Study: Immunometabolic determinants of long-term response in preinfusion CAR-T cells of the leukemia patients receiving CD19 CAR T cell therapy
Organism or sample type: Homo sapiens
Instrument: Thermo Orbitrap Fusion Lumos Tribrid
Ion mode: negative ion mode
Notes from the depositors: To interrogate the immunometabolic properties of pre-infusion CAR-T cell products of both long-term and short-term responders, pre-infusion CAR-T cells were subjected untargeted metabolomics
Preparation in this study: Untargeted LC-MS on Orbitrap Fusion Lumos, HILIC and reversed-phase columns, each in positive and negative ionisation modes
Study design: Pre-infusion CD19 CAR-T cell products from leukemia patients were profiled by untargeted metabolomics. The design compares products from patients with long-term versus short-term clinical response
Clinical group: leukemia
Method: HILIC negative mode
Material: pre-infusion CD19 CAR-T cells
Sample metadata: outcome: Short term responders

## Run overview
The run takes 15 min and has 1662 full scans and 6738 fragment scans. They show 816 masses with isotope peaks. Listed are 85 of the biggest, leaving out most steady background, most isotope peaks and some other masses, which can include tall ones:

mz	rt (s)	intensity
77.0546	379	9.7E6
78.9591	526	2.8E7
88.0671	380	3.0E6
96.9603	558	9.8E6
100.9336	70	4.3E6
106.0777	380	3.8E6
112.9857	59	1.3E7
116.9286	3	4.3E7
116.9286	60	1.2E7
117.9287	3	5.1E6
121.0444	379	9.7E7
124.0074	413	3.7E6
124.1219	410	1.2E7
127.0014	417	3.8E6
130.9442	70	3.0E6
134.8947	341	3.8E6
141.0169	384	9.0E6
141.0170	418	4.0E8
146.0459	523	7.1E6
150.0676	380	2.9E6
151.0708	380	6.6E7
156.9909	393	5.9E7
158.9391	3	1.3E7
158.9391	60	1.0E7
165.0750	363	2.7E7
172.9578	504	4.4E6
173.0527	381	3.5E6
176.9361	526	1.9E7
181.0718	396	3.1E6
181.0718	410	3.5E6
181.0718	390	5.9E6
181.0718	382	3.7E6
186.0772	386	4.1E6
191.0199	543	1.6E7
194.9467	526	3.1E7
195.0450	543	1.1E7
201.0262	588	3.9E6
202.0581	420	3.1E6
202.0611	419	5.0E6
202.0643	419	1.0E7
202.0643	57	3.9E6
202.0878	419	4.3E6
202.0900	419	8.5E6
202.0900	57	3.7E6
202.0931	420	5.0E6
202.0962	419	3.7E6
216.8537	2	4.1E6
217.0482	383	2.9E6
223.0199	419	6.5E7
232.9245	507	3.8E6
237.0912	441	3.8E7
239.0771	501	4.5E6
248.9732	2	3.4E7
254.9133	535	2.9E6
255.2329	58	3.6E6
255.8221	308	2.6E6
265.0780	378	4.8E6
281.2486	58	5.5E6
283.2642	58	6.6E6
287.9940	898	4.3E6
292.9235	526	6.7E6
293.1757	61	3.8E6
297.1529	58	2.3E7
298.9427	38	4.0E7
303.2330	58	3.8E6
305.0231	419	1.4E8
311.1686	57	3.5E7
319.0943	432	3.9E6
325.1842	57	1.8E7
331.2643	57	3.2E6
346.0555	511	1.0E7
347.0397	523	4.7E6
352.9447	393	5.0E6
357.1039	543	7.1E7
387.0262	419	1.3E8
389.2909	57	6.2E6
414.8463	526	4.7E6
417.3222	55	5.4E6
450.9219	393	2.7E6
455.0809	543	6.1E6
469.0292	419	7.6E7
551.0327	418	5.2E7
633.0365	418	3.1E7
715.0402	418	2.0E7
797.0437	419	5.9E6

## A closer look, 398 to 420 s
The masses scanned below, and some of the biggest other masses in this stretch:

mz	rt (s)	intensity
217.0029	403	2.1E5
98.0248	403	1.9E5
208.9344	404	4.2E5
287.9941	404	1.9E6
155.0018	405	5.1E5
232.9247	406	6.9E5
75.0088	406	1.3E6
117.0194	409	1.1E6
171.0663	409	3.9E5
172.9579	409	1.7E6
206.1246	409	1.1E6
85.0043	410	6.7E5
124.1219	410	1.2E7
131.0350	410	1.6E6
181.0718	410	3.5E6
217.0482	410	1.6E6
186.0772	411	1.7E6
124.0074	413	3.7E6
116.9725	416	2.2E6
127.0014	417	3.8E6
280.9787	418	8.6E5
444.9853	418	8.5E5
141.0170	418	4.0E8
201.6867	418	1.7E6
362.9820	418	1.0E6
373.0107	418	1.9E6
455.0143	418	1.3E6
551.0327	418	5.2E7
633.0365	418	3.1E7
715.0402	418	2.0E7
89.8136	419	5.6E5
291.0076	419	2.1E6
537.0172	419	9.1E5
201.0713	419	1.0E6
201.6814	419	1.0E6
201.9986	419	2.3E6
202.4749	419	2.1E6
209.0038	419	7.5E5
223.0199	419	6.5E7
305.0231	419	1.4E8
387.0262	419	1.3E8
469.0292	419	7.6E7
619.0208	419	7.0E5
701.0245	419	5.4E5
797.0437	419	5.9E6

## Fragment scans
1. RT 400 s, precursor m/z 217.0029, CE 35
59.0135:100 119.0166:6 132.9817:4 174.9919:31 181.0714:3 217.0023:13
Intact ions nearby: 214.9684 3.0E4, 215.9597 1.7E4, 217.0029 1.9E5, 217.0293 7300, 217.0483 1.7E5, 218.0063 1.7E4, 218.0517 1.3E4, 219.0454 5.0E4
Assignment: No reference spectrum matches. No formula scored well. Precursor loses C2H2O to 174.9919. Low-mass fragments fit 59.0135 C2H3O2-. The spectrum may be mixed.

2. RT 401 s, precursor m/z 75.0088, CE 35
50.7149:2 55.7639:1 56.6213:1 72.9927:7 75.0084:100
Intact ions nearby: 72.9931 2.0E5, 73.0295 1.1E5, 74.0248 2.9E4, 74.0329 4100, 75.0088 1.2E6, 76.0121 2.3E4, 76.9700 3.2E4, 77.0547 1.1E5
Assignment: Ion formula C2H3O3-; adduct and structure open. This scan alone may not settle the call.

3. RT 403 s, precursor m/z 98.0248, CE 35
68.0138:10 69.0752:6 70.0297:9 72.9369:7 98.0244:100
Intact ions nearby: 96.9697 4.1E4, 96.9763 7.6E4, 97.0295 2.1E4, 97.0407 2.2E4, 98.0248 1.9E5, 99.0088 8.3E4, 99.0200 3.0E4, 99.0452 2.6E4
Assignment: C4H4NO2-; most likely C4H5NO2 as [M-H]-. No structure assigned. Confidence 0.82.
Peak formulas, by exact mass: 68.0138: C3H2NO- (CH2O lost) | 70.0297: C3H4NO- (CO lost) | 98.0244: C4H4NO2- (precursor)

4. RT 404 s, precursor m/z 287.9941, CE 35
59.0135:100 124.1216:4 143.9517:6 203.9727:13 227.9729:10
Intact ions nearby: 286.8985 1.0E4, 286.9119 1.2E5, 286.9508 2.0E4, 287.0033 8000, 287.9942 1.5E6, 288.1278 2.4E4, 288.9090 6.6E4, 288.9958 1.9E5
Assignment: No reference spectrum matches. Formula candidates: C8H8N3O5P2-, score 0.19. Low-mass fragments fit 59.0135 C2H3O2-.

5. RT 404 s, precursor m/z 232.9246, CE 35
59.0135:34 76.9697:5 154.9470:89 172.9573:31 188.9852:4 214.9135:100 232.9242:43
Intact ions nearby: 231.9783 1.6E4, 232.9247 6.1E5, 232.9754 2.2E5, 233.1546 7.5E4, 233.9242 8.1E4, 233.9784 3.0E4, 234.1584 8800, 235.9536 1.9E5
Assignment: Reads as inorganic or metal-containing ion. Confidence 0.80.

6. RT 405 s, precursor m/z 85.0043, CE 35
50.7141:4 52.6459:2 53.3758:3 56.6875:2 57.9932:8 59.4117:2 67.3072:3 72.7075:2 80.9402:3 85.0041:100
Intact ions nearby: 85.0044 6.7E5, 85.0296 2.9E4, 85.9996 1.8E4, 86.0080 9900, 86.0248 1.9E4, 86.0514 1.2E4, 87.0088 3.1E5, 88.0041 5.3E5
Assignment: C2HN2O2-; most likely C2H2N2O2 as [M-H]-. No structure assigned.

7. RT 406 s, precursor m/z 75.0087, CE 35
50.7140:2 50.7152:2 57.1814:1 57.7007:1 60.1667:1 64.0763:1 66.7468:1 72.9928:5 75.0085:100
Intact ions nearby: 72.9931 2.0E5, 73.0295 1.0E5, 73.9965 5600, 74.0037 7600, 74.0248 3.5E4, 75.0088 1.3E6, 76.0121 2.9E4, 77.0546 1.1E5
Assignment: Ion formula C2H3O3-; adduct and structure open. This scan alone may not settle the call.

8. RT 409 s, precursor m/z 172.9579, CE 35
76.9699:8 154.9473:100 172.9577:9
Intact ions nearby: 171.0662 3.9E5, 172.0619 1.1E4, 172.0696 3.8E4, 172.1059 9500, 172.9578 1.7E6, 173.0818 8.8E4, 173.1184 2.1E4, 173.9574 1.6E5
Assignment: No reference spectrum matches. Formula candidates: C5H2ClN2OS-, score 0.40. Precursor loses H2O to 154.9473.

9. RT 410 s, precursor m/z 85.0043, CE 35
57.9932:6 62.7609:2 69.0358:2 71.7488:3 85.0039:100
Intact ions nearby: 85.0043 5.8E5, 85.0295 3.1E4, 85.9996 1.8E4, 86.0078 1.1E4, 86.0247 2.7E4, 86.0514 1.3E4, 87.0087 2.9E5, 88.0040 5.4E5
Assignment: Ion formula C2HN2O2-; adduct and structure open. This scan alone may not settle the call.

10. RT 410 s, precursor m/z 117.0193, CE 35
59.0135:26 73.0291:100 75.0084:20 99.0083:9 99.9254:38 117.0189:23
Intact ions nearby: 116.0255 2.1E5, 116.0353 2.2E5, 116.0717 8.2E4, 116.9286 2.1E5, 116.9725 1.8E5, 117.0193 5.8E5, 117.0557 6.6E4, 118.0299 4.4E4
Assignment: [M-H]- of C4H6O4; best candidate, uncertain: Succinic acid, O=C(O)CCC(=O)O. Confidence 0.63.
Possible structures for C4H6O4 [M-H]- (probability): Succinic acid, O=C(O)CCC(=O)O (63%) | something else (37%)
Peak formulas, by exact mass: 59.0135: C2H3O2- (C2H2O2 lost) | 73.0291: C3H5O2- (CO2 lost) | 75.0084: C2H3O3- (C2H2O lost) | 99.0083: C4H3O3- (H2O lost) | 117.0189: C4H5O4- (precursor)

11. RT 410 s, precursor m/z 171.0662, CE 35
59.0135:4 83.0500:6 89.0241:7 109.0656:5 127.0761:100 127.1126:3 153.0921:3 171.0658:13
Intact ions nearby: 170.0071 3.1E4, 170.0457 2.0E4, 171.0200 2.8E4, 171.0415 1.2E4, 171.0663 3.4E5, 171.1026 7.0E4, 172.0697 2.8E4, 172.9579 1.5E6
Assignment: C8H11O4-; most likely C8H12O4 as [M-H]-. No structure assigned. This scan alone may not settle the call. Confidence 0.72.
Peak formulas, by exact mass: 59.0135: C2H3O2- | 83.0500: C5H7O- (C3H4O3 lost) | 89.0241: C3H5O3- (C5H6O lost) | 109.0656: C7H9O- (CH2O3 lost) | 127.0761: C7H11O2- (CO2 lost) | 171.0658: C8H11O4- (precursor)

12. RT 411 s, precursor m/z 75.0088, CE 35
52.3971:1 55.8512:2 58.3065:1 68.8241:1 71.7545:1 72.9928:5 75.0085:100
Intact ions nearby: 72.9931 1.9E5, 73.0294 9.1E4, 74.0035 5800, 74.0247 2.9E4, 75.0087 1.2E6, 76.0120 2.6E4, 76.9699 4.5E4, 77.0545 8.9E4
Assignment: Ion formula C2H3O3-; adduct and structure open. This scan alone may not settle the call.

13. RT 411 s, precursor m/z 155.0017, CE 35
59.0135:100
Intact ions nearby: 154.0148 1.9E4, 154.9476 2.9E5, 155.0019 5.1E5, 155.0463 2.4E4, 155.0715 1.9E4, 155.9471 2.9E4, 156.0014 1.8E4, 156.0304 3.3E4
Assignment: Ion formula probably C3H7O5S-. This scan alone may not settle the call. Confidence 0.87.
Peak formulas, by exact mass: 59.0135: C2H3O2- (CH4O3S lost)

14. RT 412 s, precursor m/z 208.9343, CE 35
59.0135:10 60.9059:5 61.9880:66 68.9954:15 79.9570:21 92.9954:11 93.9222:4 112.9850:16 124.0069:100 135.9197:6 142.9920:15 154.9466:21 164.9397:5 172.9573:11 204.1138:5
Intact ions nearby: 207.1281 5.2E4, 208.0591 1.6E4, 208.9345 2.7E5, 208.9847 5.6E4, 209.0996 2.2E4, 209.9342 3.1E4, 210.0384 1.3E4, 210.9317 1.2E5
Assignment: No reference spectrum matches. No formula scored well. Precursor loses HCl to 172.9573.

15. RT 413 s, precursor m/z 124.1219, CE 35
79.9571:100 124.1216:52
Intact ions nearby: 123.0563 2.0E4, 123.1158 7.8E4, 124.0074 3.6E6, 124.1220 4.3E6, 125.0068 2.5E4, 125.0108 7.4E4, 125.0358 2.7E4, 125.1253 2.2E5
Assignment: Reads as inorganic or metal-containing ion. Confidence 0.80.

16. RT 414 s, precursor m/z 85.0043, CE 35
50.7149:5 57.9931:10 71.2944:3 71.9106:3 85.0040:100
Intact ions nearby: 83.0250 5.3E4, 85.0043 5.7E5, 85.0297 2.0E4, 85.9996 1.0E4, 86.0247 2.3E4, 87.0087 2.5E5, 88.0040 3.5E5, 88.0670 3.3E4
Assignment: Ion formula C2HN2O2-; adduct and structure open. This scan alone may not settle the call.

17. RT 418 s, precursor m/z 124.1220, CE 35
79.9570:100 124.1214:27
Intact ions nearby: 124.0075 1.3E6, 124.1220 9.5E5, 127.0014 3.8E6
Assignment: Reads as inorganic or metal-containing ion. Confidence 0.80. The spectrum may be mixed.

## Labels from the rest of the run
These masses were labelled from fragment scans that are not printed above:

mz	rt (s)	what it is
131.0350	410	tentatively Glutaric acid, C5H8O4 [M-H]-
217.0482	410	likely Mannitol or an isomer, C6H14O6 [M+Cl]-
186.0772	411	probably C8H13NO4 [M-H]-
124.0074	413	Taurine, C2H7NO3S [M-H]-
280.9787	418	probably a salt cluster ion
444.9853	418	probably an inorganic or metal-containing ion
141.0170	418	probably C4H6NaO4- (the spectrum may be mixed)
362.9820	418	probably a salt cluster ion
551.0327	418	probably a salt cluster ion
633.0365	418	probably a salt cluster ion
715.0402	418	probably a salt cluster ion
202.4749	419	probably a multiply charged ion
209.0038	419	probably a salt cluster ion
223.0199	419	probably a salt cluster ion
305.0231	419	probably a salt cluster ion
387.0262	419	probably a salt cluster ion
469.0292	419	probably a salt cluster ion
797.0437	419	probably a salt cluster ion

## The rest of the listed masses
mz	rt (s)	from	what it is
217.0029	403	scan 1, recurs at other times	not assigned (perhaps background, or a peak's tail)
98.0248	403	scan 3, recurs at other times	probably C4H5NO2 [M-H]- (perhaps background, or a peak's tail)
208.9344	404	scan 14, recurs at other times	not assigned (perhaps background, or a peak's tail)
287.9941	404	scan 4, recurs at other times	not assigned (perhaps background, or a peak's tail)
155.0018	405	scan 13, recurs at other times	tentatively C3H7O5S- (perhaps background, or a peak's tail)
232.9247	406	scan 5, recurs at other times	probably an inorganic or metal-containing ion (perhaps background, or a peak's tail)
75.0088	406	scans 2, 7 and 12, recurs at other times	probably C2H3O3- (perhaps background, or a peak's tail)
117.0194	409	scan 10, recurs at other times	tentatively Succinic acid, C4H6O4 [M-H]- (perhaps background, or a peak's tail)
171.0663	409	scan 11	probably C8H12O4 [M-H]-
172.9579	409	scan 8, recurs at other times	not assigned (perhaps background, or a peak's tail)
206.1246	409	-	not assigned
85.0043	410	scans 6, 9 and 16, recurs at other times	probably C2H2N2O2 [M-H]- (perhaps background, or a peak's tail)
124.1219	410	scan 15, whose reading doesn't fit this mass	not assigned
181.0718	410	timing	probably [M-H]- of the molecule that gives 217.0482 (likely Mannitol or an isomer)
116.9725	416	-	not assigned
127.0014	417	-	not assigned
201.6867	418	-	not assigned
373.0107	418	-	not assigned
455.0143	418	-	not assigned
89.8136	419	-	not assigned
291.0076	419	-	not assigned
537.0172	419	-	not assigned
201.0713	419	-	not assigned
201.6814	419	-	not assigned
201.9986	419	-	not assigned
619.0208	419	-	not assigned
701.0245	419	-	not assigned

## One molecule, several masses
- At 410 s, 2 masses probably come from one molecule, likely Mannitol or an isomer (C6H14O6): 217.0482 [M+Cl]- and 181.0718 [M-H]-.